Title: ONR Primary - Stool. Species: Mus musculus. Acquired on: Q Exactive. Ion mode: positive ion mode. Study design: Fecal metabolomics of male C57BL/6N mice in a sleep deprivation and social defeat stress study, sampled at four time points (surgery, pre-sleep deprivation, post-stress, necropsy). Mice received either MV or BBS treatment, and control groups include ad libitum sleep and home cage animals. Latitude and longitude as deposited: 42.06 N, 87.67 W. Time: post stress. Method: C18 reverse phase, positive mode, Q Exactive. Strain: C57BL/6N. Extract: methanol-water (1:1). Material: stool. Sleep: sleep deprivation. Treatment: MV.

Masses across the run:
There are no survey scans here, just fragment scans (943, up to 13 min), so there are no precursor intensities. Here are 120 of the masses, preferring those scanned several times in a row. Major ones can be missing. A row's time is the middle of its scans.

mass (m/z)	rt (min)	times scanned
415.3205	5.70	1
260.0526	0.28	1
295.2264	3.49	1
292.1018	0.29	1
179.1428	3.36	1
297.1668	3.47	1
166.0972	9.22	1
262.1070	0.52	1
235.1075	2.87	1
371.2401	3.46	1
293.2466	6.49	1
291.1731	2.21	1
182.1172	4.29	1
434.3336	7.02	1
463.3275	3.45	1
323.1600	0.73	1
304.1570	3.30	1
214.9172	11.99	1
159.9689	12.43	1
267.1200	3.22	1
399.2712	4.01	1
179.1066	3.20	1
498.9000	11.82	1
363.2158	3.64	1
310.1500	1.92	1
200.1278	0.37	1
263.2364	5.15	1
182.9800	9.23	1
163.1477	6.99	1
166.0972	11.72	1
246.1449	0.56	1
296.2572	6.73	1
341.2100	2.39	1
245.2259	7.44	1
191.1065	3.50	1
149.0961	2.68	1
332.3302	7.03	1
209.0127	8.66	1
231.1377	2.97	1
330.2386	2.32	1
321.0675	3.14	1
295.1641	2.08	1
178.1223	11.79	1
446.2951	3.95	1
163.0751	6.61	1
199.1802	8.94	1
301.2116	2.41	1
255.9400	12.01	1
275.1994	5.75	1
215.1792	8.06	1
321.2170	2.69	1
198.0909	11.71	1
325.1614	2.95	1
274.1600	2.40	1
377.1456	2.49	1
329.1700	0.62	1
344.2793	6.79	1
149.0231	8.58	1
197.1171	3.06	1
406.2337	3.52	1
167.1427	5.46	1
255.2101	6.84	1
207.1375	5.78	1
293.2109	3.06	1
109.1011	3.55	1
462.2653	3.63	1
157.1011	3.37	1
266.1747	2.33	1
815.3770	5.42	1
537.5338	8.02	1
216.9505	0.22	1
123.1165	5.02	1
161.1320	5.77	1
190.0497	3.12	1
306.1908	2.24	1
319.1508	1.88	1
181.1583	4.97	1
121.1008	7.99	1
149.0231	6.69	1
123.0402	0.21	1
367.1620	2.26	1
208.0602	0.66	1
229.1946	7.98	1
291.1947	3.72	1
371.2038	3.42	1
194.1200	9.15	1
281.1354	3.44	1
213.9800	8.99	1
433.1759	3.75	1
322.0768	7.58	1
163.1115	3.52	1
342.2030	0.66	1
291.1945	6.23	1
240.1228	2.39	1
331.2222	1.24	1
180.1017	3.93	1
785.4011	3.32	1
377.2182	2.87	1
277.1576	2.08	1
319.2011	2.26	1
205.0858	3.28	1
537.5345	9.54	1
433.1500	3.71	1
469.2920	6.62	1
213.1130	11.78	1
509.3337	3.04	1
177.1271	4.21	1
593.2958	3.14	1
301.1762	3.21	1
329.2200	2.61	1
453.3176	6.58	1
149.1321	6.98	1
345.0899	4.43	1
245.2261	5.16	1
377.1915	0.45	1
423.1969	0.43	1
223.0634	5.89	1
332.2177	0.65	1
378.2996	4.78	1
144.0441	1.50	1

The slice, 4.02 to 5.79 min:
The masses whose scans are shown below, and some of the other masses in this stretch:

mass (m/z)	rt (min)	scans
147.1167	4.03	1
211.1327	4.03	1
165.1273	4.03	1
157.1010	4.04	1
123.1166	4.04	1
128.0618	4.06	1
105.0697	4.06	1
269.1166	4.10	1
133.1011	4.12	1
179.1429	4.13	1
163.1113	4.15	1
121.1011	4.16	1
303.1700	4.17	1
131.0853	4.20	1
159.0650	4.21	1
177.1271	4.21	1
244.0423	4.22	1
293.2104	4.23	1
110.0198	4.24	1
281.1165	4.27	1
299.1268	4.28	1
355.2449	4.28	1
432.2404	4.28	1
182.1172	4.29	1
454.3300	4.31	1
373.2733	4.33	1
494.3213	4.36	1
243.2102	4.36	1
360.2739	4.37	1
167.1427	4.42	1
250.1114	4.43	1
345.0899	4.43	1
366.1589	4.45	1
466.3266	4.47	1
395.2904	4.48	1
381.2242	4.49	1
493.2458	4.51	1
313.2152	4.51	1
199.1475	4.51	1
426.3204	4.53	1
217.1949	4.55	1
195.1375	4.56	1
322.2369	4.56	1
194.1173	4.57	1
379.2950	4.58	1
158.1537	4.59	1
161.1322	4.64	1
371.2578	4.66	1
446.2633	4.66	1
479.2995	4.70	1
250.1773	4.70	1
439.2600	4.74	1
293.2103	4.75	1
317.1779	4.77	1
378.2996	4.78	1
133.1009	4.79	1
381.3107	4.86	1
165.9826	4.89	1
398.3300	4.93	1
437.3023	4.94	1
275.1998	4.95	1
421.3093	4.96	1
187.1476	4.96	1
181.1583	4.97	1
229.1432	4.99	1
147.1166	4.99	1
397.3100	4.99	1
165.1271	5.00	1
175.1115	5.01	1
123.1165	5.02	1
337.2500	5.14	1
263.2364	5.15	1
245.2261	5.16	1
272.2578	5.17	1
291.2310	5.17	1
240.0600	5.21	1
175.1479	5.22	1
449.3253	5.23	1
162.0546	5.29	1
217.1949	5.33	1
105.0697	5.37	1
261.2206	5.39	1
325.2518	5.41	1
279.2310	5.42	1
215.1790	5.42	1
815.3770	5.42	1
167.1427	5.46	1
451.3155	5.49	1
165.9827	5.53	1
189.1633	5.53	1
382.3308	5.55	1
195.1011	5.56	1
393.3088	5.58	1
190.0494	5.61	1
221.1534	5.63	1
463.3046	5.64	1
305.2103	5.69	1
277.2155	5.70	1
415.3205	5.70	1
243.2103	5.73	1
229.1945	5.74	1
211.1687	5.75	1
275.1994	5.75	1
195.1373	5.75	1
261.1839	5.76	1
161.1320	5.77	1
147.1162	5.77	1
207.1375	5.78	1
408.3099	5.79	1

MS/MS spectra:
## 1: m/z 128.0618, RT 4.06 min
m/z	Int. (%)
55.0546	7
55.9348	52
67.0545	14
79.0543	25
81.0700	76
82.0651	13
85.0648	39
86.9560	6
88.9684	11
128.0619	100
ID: Reads as inorganic or metal-containing ion. This scan alone may not settle the call. (p = 0.78)

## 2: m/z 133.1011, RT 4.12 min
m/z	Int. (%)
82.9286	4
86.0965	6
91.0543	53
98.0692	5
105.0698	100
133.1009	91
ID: The ion is C10H13+. (p = 0.99).
Peak formulas, by exact mass:
  91.0543 C7H7+ (loss of C3H6)
  105.0698 C8H9+ (loss of C2H4)
  133.1009 C10H13+ precursor

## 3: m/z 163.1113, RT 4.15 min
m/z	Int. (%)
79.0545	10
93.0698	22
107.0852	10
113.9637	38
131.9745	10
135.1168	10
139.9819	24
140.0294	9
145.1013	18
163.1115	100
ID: The ion is C11H15O+. (p = 1.00).
Peak formulas, by exact mass:
  79.0545 C6H7+ (loss of C5H8O)
  93.0698 C7H9+ (loss of C4H6O)
  107.0852 C8H11+ (loss of C3H4O)
  135.1168 C10H15+ (loss of CO)
  145.1013 C11H13+ (loss of H2O)
  163.1115 C11H15O+ precursor

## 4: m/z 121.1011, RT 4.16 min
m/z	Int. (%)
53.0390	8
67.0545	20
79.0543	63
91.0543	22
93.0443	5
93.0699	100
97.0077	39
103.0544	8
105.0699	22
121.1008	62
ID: The ion is C9H13+. (p = 1.00).
Peak formulas, by exact mass:
  53.0390 C4H5+ (loss of C5H8)
  67.0545 C5H7+ (loss of C4H6)
  79.0543 C6H7+ (loss of C3H6)
  91.0543 C7H7+ (loss of C2H6)
  93.0699 C7H9+ (loss of C2H4)
  105.0699 C8H9+ (loss of CH4)
  121.1008 C9H13+ precursor

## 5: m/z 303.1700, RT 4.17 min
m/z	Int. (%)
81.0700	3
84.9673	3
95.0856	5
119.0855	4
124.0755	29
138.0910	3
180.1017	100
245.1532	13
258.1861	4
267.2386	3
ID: Ion formula probably C17H23N2O3+. (p = 0.53).
Peak formulas, by exact mass:
  95.0856 C7H11+
  124.0755 C7H10NO+ (loss of C10H13NO2)
  180.1017 C10H14NO2+ (loss of C7H9NO)
  245.1532 C16H21O2+ (loss of CH2N2O)

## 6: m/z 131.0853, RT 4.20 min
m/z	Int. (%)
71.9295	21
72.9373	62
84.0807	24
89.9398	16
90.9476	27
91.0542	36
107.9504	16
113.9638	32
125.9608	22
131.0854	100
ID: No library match. Formula: undetermined. Low-mass fragments fit 91.0542 C7H7+.

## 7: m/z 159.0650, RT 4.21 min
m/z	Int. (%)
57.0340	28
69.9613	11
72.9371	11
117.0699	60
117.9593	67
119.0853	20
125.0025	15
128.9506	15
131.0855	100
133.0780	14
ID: Ion formula probably C7H11O4+. This scan alone may not settle the call.

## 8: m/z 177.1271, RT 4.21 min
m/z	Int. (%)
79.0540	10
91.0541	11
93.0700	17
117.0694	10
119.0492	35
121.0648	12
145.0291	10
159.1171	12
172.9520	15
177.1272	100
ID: The ion is C12H17O+. (p = 1.00).
Peak formulas, by exact mass:
  79.0540 C6H7+ (loss of C6H10O)
  91.0541 C7H7+ (loss of C5H10O)
  93.0700 C7H9+ (loss of C5H8O)
  117.0694 C9H9+ (loss of C3H8O)
  119.0492 C8H7O+ (loss of C4H10)
  121.0648 C8H9O+ (loss of C4H8)
  159.1171 C12H15+ (loss of H2O)
  177.1272 C12H17O+ precursor

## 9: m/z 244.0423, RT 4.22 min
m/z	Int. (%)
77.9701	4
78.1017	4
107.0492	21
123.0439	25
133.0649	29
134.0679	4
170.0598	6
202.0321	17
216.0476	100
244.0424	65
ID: Ion formula probably C13H10NO2S+. (p = 0.78).
Peak formulas, by exact mass:
  107.0492 C7H7O+ (loss of C6H3NOS)
  123.0439 C7H7O2+ (loss of C6H3NS)
  170.0598 C11H8NO+ (loss of C2H2OS)
  202.0321 C11H8NOS+ (loss of C2H2O)
  216.0476 C12H10NOS+ (loss of CO)
  244.0424 C13H10NO2S+ precursor

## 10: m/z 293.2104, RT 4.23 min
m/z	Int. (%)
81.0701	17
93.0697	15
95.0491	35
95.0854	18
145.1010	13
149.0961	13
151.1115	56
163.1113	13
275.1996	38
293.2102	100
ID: The ion is C18H29O3+. (p = 1.00).
Peak formulas, by exact mass:
  81.0701 C6H9+
  93.0697 C7H9+
  95.0491 C6H7O+ (loss of C12H22O2)
  95.0854 C7H11+ (loss of C11H18O3)
  145.1010 C11H13+ (loss of C7H16O3)
  149.0961 C10H13O+ (loss of C8H16O2)
  151.1115 C10H15O+ (loss of C8H14O2)
  163.1113 C11H15O+ (loss of C7H14O2)
  275.1996 C18H27O2+ (loss of H2O)
  293.2102 C18H29O3+ precursor

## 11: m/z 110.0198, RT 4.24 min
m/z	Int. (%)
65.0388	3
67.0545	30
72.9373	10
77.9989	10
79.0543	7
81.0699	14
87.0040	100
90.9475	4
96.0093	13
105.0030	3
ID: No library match. Formula: undetermined.

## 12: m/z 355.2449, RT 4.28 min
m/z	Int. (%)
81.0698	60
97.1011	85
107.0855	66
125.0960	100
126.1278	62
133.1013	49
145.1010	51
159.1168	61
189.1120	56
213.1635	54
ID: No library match. Formula: undetermined. Low-mass fragments fit 159.1168 C12H15+, 145.1010 C11H13+, 133.1013 C10H13+, 126.1278 C8H16N+, 125.0960 C8H13O+, 107.0855 C8H11+, 97.1011 C7H13+, 81.0698 C6H9+.

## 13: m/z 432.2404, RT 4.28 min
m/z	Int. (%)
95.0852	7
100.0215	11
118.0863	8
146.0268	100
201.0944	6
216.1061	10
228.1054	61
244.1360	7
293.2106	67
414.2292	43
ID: Ion formula probably C21H38NO6S+. This scan alone may not settle the call. (p = 0.72).
Peak formulas, by exact mass:
  95.0852 C7H11+
  100.0215 C4H6NS+
  118.0863 C5H12NO2+
  146.0268 C5H8NO2S+
  201.0944 C10H17O2S+
  228.1054 C11H18NO2S+
  244.1360 C12H22NO2S+ (loss of C9H16O4)
  293.2106 C18H29O3+ (loss of C3H9NO3S)
  414.2292 C21H36NO5S+ (loss of H2O)

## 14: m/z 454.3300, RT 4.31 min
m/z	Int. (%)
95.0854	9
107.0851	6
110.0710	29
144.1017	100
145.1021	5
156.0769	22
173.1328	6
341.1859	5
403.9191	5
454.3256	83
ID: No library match. Candidate ion formulas, none certain: C29H44NO3+ 0.39. Low-mass fragments fit 173.1328 C13H17+, 144.1017 C7H14NO2+, 110.0710 C5H8N3+, 107.0851 C8H11+, 95.0854 C7H11+.

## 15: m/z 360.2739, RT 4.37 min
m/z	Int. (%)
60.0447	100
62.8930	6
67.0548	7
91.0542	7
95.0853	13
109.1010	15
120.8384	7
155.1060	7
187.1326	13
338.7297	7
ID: Ion C19H38NO5+, likely [M+H]+ of C19H37NO5; structure open. (p = 0.74).
Peak formulas, by exact mass:
  60.0447 C2H6NO+
  67.0548 C5H7+
  91.0542 C7H7+
  95.0853 C7H11+
  109.1010 C8H13+
  155.1060 C9H15O2+
  187.1326 C10H19O3+ (loss of C9H19NO2)

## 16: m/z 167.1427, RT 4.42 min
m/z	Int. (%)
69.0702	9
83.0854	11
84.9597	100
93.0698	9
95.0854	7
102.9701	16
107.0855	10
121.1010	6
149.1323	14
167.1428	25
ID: The ion is C11H19O+. Some main peaks are unassigned, so the spectrum may be mixed.

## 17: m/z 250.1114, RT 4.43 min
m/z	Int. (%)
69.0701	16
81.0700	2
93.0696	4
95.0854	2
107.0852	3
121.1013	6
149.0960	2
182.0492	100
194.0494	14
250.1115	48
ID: [M+H]+ of C11H15N5S; best candidate, uncertain: N-(3-methylbut-2-enyl)-2-methylsulfanyl-7H-purin-6-amine, CSc1nc(NCC=C(C)C)c2[nH]cnc2n1. (p = 0.51).
Chance of each structure for C11H15N5S [M+H]+:
  N-(3-methylbut-2-enyl)-2-methylsulfanyl-7H-purin-6-amine, CSc1nc(NCC=C(C)C)c2[nH]cnc2n1, p=0.51
  other, p=0.49
Peak formulas, by exact mass:
  69.0701 C5H9+ (loss of C6H7N5S)
  93.0696 C7H9+ (loss of C4H7N5S)
  182.0492 C6H8N5S+ (loss of C5H8)
  194.0494 C7H8N5S+ (loss of C4H8)
  250.1115 C11H16N5S+ precursor

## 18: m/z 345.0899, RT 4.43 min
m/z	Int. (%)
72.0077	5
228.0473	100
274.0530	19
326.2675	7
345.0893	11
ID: Ion C17H17N2O4S+, likely [M+H]+ of C17H16N2O4S; structure open. This scan alone may not settle the call. (p = 0.75).
Peak formulas, by exact mass:
  72.0077 C2H2NO2+
  228.0473 C13H10NOS+ (loss of C4H7NO3)
  274.0530 C14H12NO3S+ (loss of C3H5NO)
  345.0893 C17H17N2O4S+ precursor

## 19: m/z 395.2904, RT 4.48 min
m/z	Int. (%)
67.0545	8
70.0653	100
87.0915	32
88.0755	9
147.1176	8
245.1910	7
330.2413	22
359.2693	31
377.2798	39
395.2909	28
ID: Ion C22H39N2O4+, likely [M+H]+ of C22H38N2O4; structure open. (p = 0.82).
Peak formulas, by exact mass:
  67.0545 C5H7+
  70.0653 C4H8N+
  87.0915 C4H11N2+
  88.0755 C4H10NO+
  147.1176 C11H15+
  330.2413 C21H32NO2+
  359.2693 C22H35N2O2+ (loss of 2 H2O)
  377.2798 C22H37N2O3+ (loss of H2O)
  395.2909 C22H39N2O4+ precursor

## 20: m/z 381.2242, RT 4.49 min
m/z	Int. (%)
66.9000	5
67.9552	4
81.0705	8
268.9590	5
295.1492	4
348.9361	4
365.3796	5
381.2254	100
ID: Ion formula probably C19H34NaO6+. This ion alone may not settle the call.

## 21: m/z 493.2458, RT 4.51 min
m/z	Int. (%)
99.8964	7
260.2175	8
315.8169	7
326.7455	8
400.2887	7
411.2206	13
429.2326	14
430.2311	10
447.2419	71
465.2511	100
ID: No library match. Candidate ion formulas, none certain: C32H33N2O3+ 0.19. Mass differences fit CO to 465.2511, CH2O2 to 447.2419.

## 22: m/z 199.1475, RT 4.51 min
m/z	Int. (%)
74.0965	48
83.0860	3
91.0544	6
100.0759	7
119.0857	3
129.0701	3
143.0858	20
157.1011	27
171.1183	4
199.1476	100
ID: Ion formula probably C15H19+.

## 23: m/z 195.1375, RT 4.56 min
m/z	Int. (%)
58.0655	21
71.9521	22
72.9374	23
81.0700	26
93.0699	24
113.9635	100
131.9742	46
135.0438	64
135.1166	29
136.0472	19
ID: Ion C12H19O2+, likely [M+H]+ of C12H18O2; structure open. Some main peaks are unassigned, so the spectrum may be mixed.

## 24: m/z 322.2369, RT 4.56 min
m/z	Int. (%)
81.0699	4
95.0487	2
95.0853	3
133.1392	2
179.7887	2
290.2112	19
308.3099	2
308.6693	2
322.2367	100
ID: The ion is C19H32NO3+. This scan alone may not settle the call. (p = 0.92).
Chance of each structure for C19H28O3 [M+NH4]+:
  7a hydroxy dhea, CC12CCC3C(C(O)C=C4CC(O)CCC43C)C1CCC2=O, p=0.15
  other, p=0.85
Peak formulas, by exact mass:
  81.0699 C6H9+
  95.0487 C6H7O+
  95.0853 C7H11+
  290.2112 C18H28NO2+ (loss of CH4O)
  322.2367 C19H32NO3+ precursor

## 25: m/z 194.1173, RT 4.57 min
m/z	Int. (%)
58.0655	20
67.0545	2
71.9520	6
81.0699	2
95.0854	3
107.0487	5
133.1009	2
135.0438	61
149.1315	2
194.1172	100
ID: The ion is C11H16NO2+. (p = 1.00).
Peak formulas, by exact mass:
  58.0655 C3H8N+ (loss of C8H8O2)
  95.0854 C7H11+ (loss of C4H5NO2)
  107.0487 C7H7O+ (loss of C4H9NO)
  135.0438 C8H7O2+ (loss of C3H9N)
  194.1172 C11H16NO2+ precursor

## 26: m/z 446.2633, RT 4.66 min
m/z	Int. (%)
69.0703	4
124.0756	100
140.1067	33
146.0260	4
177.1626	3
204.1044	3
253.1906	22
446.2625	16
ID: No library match. Formula: undetermined. Low-mass fragments fit 140.1067 C8H14NO+, 124.0756 C7H10NO+.

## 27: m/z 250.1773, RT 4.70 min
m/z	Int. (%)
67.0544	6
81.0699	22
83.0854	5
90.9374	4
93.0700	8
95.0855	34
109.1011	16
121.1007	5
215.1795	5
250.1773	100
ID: Ion C13H25NNaO2+, likely [M+Na]+ of C13H25NO2; structure open. This ion alone may not settle the call. (p = 0.80).
Peak formulas, by exact mass:
  67.0544 C5H7+ (loss of C8H18NNaO2)
  81.0699 C6H9+ (loss of C7H16NNaO2)
  83.0854 C6H11+ (loss of C7H14NNaO2)
  93.0700 C7H9+
  95.0855 C7H11+ (loss of C6H14NNaO2)
  109.1011 C8H13+ (loss of C5H12NNaO2)
  121.1007 C9H13+
  250.1773 C13H25NNaO2+ precursor

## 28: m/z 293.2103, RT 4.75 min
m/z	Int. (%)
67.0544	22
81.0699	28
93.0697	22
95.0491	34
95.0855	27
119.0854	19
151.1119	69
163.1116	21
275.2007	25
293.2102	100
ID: The ion is C18H29O3+. (p = 1.00).
Peak formulas, by exact mass:
  67.0544 C5H7+
  81.0699 C6H9+
  93.0697 C7H9+
  95.0491 C6H7O+ (loss of C12H22O2)
  95.0855 C7H11+ (loss of C11H18O3)
  119.0854 C9H11+ (loss of C9H18O3)
  151.1119 C10H15O+ (loss of C8H14O2)
  163.1116 C11H15O+ (loss of C7H14O2)
  275.2007 C18H27O2+ (loss of H2O)
  293.2102 C18H29O3+ precursor

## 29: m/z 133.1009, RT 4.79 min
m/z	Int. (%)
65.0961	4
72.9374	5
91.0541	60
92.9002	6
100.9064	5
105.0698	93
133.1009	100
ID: The ion is C10H13+. (p = 1.00).
Peak formulas, by exact mass:
  91.0541 C7H7+ (loss of C3H6)
  105.0698 C8H9+ (loss of C2H4)
  133.1009 C10H13+ precursor

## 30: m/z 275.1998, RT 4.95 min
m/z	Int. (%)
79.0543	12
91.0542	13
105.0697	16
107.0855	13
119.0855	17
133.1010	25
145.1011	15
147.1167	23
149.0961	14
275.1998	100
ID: The ion is C18H27O2+. (p = 1.00).
Peak formulas, by exact mass:
  79.0543 C6H7+ (loss of C12H20O2)
  91.0542 C7H7+ (loss of C11H20O2)
  105.0697 C8H9+ (loss of C10H18O2)
  107.0855 C8H11+ (loss of C10H16O2)
  119.0855 C9H11+ (loss of C9H16O2)
  133.1010 C10H13+ (loss of C8H14O2)
  145.1011 C11H13+ (loss of C7H14O2)
  147.1167 C11H15+ (loss of C7H12O2)
  149.0961 C10H13O+ (loss of C8H14O)
  275.1998 C18H27O2+ precursor

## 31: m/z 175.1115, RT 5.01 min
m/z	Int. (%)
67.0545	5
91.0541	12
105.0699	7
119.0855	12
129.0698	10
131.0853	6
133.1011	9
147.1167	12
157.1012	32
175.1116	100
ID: The ion is C12H15O+. Possibly formed in the source. (p = 1.00).
Peak formulas, by exact mass:
  67.0545 C5H7+ (loss of C7H8O)
  91.0541 C7H7+ (loss of C5H8O)
  105.0699 C8H9+ (loss of C4H6O)
  119.0855 C9H11+ (loss of C3H4O)
  129.0698 C10H9+ (loss of C2H6O)
  131.0853 C10H11+ (loss of C2H4O)
  133.1011 C10H13+ (loss of C2H2O)
  147.1167 C11H15+ (loss of CO)
  157.1012 C12H13+ (loss of H2O)
  175.1116 C12H15O+ precursor

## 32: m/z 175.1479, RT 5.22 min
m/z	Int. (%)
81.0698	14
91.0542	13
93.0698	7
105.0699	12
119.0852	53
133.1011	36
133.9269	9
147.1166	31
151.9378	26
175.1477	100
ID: The ion is C13H19+. (p = 1.00).
Peak formulas, by exact mass:
  81.0698 C6H9+ (loss of C7H10)
  91.0542 C7H7+ (loss of C6H12)
  93.0698 C7H9+ (loss of C6H10)
  105.0699 C8H9+ (loss of C5H10)
  119.0852 C9H11+ (loss of C4H8)
  133.1011 C10H13+ (loss of C3H6)
  147.1166 C11H15+ (loss of C2H4)
  175.1477 C13H19+ precursor

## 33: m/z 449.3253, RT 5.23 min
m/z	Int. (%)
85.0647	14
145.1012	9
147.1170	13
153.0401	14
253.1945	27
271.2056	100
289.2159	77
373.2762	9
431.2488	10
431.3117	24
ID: Ion C27H45O5+, likely [M+H]+ of C27H44O5; structure open. (p = 0.95).
Peak formulas, by exact mass:
  85.0647 C5H9O+
  145.1012 C11H13+
  147.1170 C11H15+
  271.2056 C19H27O+ (loss of C8H18O4)
  289.2159 C19H29O2+ (loss of C8H16O3)

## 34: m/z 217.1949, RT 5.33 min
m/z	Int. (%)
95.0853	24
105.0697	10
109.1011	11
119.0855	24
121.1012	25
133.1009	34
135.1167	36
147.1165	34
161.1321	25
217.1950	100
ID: The ion is C16H25+. (p = 1.00).
Peak formulas, by exact mass:
  95.0853 C7H11+ (loss of C9H14)
  105.0697 C8H9+ (loss of C8H16)
  109.1011 C8H13+ (loss of C8H12)
  119.0855 C9H11+ (loss of C7H14)
  121.1012 C9H13+ (loss of C7H12)
  133.1009 C10H13+ (loss of C6H12)
  135.1167 C10H15+ (loss of C6H10)
  147.1165 C11H15+ (loss of C5H10)
  161.1321 C12H17+ (loss of C4H8)
  217.1950 C16H25+ precursor

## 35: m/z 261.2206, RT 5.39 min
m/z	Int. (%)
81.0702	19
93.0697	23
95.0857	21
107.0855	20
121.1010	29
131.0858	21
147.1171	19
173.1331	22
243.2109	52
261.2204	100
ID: The ion is C18H29O+. (p = 1.00).
Peak formulas, by exact mass:
  81.0702 C6H9+ (loss of C12H20O)
  93.0697 C7H9+ (loss of C11H20O)
  95.0857 C7H11+ (loss of C11H18O)
  107.0855 C8H11+ (loss of C10H18O)
  121.1010 C9H13+ (loss of C9H16O)
  131.0858 C10H11+ (loss of C8H18O)
  147.1171 C11H15+ (loss of C7H14O)
  173.1331 C13H17+ (loss of C5H12O)
  243.2109 C18H27+ (loss of H2O)
  261.2204 C18H29O+ precursor

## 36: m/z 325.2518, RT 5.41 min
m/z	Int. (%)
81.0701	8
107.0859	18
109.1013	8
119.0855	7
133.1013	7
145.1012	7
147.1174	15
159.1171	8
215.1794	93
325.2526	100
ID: The ion is C23H33O+. (p = 0.99).
Peak formulas, by exact mass:
  81.0701 C6H9+
  107.0859 C8H11+
  109.1013 C8H13+
  119.0855 C9H11+
  133.1013 C10H13+ (loss of C13H20O)
  145.1012 C11H13+ (loss of C12H20O)
  147.1174 C11H15+ (loss of C12H18O)
  159.1171 C12H15+ (loss of C11H18O)
  215.1794 C16H23+ (loss of C7H10O)
  325.2526 C23H33O+ precursor

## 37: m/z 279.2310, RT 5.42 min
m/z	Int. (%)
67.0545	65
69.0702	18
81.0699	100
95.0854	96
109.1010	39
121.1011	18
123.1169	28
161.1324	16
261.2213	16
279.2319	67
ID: The ion is C18H31O2+. (p = 1.00).
Peak formulas, by exact mass:
  67.0545 C5H7+
  69.0702 C5H9+
  81.0699 C6H9+ (loss of C12H22O2)
  95.0854 C7H11+ (loss of C11H20O2)
  109.1010 C8H13+ (loss of C10H18O2)
  121.1011 C9H13+ (loss of C9H18O2)
  123.1169 C9H15+ (loss of C9H16O2)
  161.1324 C12H17+ (loss of C6H14O2)
  261.2213 C18H29O+ (loss of H2O)
  279.2319 C18H31O2+ precursor

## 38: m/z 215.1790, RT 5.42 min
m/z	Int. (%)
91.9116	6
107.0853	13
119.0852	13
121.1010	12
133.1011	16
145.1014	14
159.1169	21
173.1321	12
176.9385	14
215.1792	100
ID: The ion is C16H23+. (p = 1.00).
Peak formulas, by exact mass:
  107.0853 C8H11+ (loss of C8H12)
  119.0852 C9H11+ (loss of C7H12)
  121.1010 C9H13+ (loss of C7H10)
  133.1011 C10H13+ (loss of C6H10)
  145.1014 C11H13+ (loss of C5H10)
  159.1169 C12H15+ (loss of C4H8)
  173.1321 C13H17+ (loss of C3H6)
  215.1792 C16H23+ precursor

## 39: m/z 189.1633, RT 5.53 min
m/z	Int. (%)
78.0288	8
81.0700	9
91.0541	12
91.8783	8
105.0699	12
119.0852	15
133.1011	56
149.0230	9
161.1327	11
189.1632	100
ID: The ion is C14H21+. (p = 1.00).
Peak formulas, by exact mass:
  81.0700 C6H9+ (loss of C8H12)
  91.0541 C7H7+ (loss of C7H14)
  105.0699 C8H9+ (loss of C6H12)
  119.0852 C9H11+ (loss of C5H10)
  133.1011 C10H13+ (loss of C4H8)
  161.1327 C12H17+ (loss of C2H4)
  189.1632 C14H21+ precursor

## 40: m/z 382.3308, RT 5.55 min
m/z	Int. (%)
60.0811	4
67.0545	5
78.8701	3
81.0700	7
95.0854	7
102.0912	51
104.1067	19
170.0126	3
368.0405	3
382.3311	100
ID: The ion is C23H44NO3+. (p = 1.00).
Peak formulas, by exact mass:
  60.0811 C3H10N+
  67.0545 C5H7+
  81.0700 C6H9+
  95.0854 C7H11+
  102.0912 C5H12NO+
  104.1067 C5H14NO+
  382.3311 C23H44NO3+ precursor

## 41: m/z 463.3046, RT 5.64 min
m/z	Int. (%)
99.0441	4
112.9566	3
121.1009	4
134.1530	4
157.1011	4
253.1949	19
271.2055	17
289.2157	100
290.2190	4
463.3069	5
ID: Ion C27H43O6+, likely [M+H]+ of C27H42O6; structure open. (p = 0.97).
Peak formulas, by exact mass:
  99.0441 C5H7O2+
  157.1011 C12H13+
  253.1949 C19H25+
  271.2055 C19H27O+ (loss of C8H16O5)
  289.2157 C19H29O2+ (loss of C8H14O4)
  463.3069 C27H43O6+ precursor

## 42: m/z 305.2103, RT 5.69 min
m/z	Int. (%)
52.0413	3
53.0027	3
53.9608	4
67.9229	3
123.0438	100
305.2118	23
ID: The ion is C19H29O3+. (p = 0.94).
Peak formulas, by exact mass:
  123.0438 C7H7O2+ (loss of C12H22O)
  305.2118 C19H29O3+ precursor

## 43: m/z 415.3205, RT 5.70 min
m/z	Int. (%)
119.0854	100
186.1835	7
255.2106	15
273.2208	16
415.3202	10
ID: The ion is C27H43O3+. (p = 1.00).
Chance of each structure for C27H42O3 [M+H]+:
  CC1COC23OC4CC5C6CCC7CC(O)CCC7(C)C6CCC5(C)C4C2(C)C3C1, p=0.08
  CC1C=CC2(OC1)OC1CC3C4CCC5CC(O)CCC5(C)C4CCC3(C)C1C2C (in silico), p=0.07
  other, p=0.85
Peak formulas, by exact mass:
  119.0854 C9H11+
  255.2106 C19H27+ (loss of C8H16O3)
  273.2208 C19H29O+ (loss of C8H14O2)
  415.3202 C27H43O3+ precursor

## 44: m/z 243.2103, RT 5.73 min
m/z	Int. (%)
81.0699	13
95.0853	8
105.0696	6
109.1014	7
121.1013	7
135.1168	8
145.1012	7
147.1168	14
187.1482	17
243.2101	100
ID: The ion is C18H27+. (p = 1.00).
Peak formulas, by exact mass:
  81.0699 C6H9+ (loss of C12H18)
  95.0853 C7H11+ (loss of C11H16)
  105.0696 C8H9+ (loss of C10H18)
  109.1014 C8H13+ (loss of C10H14)
  121.1013 C9H13+ (loss of C9H14)
  135.1168 C10H15+ (loss of C8H12)
  145.1012 C11H13+ (loss of C7H14)
  147.1168 C11H15+ (loss of C7H12)
  187.1482 C14H19+ (loss of C4H8)
  243.2101 C18H27+ precursor

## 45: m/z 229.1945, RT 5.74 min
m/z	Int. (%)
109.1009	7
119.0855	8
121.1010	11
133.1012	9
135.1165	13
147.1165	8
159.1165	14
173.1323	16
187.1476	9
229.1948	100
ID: The ion is C17H25+. (p = 0.99).
Peak formulas, by exact mass:
  109.1009 C8H13+ (loss of C9H12)
  119.0855 C9H11+ (loss of C8H14)
  121.1010 C9H13+ (loss of C8H12)
  133.1012 C10H13+ (loss of C7H12)
  135.1165 C10H15+ (loss of C7H10)
  147.1165 C11H15+ (loss of C6H10)
  159.1165 C12H15+ (loss of C5H10)
  173.1323 C13H17+ (loss of C4H8)
  187.1476 C14H19+ (loss of C3H6)
  229.1948 C17H25+ precursor

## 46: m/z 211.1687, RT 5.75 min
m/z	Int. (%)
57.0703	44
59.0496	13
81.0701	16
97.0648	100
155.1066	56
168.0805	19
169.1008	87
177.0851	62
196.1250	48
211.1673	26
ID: Ion C13H23O2+, likely [M+H]+ of C13H22O2; structure open. (p = 0.92).
Chance of each structure for C13H22O2 [M+H]+:
  Citral propylene glycol acetal, CC(C)=CCCC(C)=CC1OCC(C)O1, p=0.25
  other, p=0.75
Peak formulas, by exact mass:
  57.0703 C4H9+ (loss of C9H14O2)
  59.0496 C3H7O+ (loss of C10H16O)
  81.0701 C6H9+ (loss of C7H14O2)
  97.0648 C6H9O+ (loss of C7H14O)
  155.1066 C9H15O2+ (loss of C4H8)
  211.1673 C13H23O2+ precursor

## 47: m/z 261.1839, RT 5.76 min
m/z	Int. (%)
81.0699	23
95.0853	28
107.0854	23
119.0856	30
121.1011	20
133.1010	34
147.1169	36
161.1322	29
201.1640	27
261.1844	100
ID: The ion is C17H25O2+. Possibly formed in the source. (p = 1.00).
Peak formulas, by exact mass:
  81.0699 C6H9+ (loss of C11H16O2)
  95.0853 C7H11+ (loss of C10H14O2)
  107.0854 C8H11+ (loss of C9H14O2)
  119.0856 C9H11+ (loss of C8H14O2)
  121.1011 C9H13+ (loss of C8H12O2)
  133.1010 C10H13+ (loss of C7H12O2)
  147.1169 C11H15+ (loss of C6H10O2)
  161.1322 C12H17+ (loss of C5H8O2)
  201.1640 C15H21+ (loss of C2H4O2)
  261.1844 C17H25O2+ precursor

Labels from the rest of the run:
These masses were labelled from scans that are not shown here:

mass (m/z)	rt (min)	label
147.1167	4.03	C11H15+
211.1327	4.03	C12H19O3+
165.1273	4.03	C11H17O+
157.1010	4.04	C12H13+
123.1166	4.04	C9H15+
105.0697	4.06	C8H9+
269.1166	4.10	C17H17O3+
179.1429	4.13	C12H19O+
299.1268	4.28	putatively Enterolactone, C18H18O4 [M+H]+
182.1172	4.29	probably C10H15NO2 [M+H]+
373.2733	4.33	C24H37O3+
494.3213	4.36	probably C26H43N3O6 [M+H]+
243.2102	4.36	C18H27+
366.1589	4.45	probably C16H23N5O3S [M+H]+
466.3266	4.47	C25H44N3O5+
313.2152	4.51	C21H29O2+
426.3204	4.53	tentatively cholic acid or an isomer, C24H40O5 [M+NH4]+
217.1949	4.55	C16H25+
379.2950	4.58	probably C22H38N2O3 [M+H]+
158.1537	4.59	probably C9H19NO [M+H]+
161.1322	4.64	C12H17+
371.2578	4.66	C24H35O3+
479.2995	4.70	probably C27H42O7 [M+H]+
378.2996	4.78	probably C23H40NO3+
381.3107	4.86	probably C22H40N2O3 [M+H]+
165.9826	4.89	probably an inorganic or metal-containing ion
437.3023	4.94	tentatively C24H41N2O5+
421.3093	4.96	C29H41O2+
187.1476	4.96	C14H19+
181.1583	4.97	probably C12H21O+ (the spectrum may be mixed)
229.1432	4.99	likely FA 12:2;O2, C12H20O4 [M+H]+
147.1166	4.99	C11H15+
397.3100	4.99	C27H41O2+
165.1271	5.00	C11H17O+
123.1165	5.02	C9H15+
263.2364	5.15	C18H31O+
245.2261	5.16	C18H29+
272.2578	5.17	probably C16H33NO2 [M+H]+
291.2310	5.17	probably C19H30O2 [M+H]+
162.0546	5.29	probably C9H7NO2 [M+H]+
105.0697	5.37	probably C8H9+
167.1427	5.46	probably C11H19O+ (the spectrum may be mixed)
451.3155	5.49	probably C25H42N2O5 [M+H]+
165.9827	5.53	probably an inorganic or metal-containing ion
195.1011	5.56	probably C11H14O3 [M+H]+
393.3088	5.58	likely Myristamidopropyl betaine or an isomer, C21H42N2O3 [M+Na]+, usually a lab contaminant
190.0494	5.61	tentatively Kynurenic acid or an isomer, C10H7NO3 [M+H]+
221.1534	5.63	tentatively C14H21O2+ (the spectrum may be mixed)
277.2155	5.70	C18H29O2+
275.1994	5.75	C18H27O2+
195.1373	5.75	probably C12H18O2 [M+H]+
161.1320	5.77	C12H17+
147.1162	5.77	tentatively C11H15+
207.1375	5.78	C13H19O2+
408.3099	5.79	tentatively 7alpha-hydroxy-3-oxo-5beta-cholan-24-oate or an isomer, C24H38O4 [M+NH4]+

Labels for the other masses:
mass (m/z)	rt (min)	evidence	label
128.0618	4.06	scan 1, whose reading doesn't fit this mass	unassigned
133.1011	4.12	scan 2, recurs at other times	C10H13+ (perhaps background, or a peak's tail)
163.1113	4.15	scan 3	C11H15O+
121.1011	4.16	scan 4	C9H13+
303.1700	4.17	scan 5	tentatively C17H23N2O3+
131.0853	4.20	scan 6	unassigned
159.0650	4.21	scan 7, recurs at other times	tentatively C7H11O4+ (perhaps background, or a peak's tail)
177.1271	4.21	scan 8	C12H17O+
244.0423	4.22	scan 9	tentatively C13H10NO2S+
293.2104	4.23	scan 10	C18H29O3+
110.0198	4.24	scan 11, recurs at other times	unassigned (perhaps background, or a peak's tail)
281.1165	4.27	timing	probably [M+H-H2O]+ of the molecule that gives 299.1268 (putatively Enterolactone)
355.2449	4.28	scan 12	unassigned
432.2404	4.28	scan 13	tentatively C21H38NO6S+
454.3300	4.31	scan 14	unassigned
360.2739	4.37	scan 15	probably C19H37NO5 [M+H]+
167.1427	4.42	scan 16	probably C11H19O+ (the spectrum may be mixed)
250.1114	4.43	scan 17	tentatively N-(3-methylbut-2-enyl)-2-methylsulfanyl-7H-purin-6-amine, C11H15N5S [M+H]+
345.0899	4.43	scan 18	probably C17H16N2O4S [M+H]+
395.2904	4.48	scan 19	probably C22H38N2O4 [M+H]+
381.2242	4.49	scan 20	tentatively C19H34NaO6+
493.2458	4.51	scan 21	unassigned
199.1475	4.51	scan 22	tentatively C15H19+
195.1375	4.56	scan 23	probably C12H18O2 [M+H]+ (the spectrum may be mixed)
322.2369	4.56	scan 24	probably C19H32NO3+
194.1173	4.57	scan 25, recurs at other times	C11H16NO2+ (perhaps background, or a peak's tail)
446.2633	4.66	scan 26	unassigned
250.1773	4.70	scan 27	probably C13H25NO2 [M+Na]+
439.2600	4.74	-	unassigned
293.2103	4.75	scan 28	C18H29O3+
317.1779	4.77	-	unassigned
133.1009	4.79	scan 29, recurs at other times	C10H13+ (perhaps background, or a peak's tail)
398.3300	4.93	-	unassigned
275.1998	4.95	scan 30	C18H27O2+
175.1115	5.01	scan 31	C12H15O+
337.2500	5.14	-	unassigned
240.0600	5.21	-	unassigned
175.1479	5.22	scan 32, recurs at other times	C13H19+ (perhaps background, or a peak's tail)
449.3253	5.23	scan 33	probably C27H44O5 [M+H]+
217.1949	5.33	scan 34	C16H25+
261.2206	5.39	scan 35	C18H29O+
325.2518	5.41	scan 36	C23H33O+
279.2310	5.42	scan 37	C18H31O2+
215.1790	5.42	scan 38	C16H23+
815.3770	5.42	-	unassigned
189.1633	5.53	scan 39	C14H21+
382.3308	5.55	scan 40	C23H44NO3+
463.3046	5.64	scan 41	probably C27H42O6 [M+H]+
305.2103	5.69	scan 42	C19H29O3+
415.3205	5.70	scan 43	C27H43O3+
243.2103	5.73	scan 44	C18H27+
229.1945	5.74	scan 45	C17H25+
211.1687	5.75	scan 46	probably C13H22O2 [M+H]+
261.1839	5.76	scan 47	C17H25O2+

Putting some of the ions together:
- At 4.28 min, 2 masses probably come from one molecule, putatively Enterolactone (C18H18O4): 299.1268 [M+H]+ and 281.1165 [M+H-H2O]+.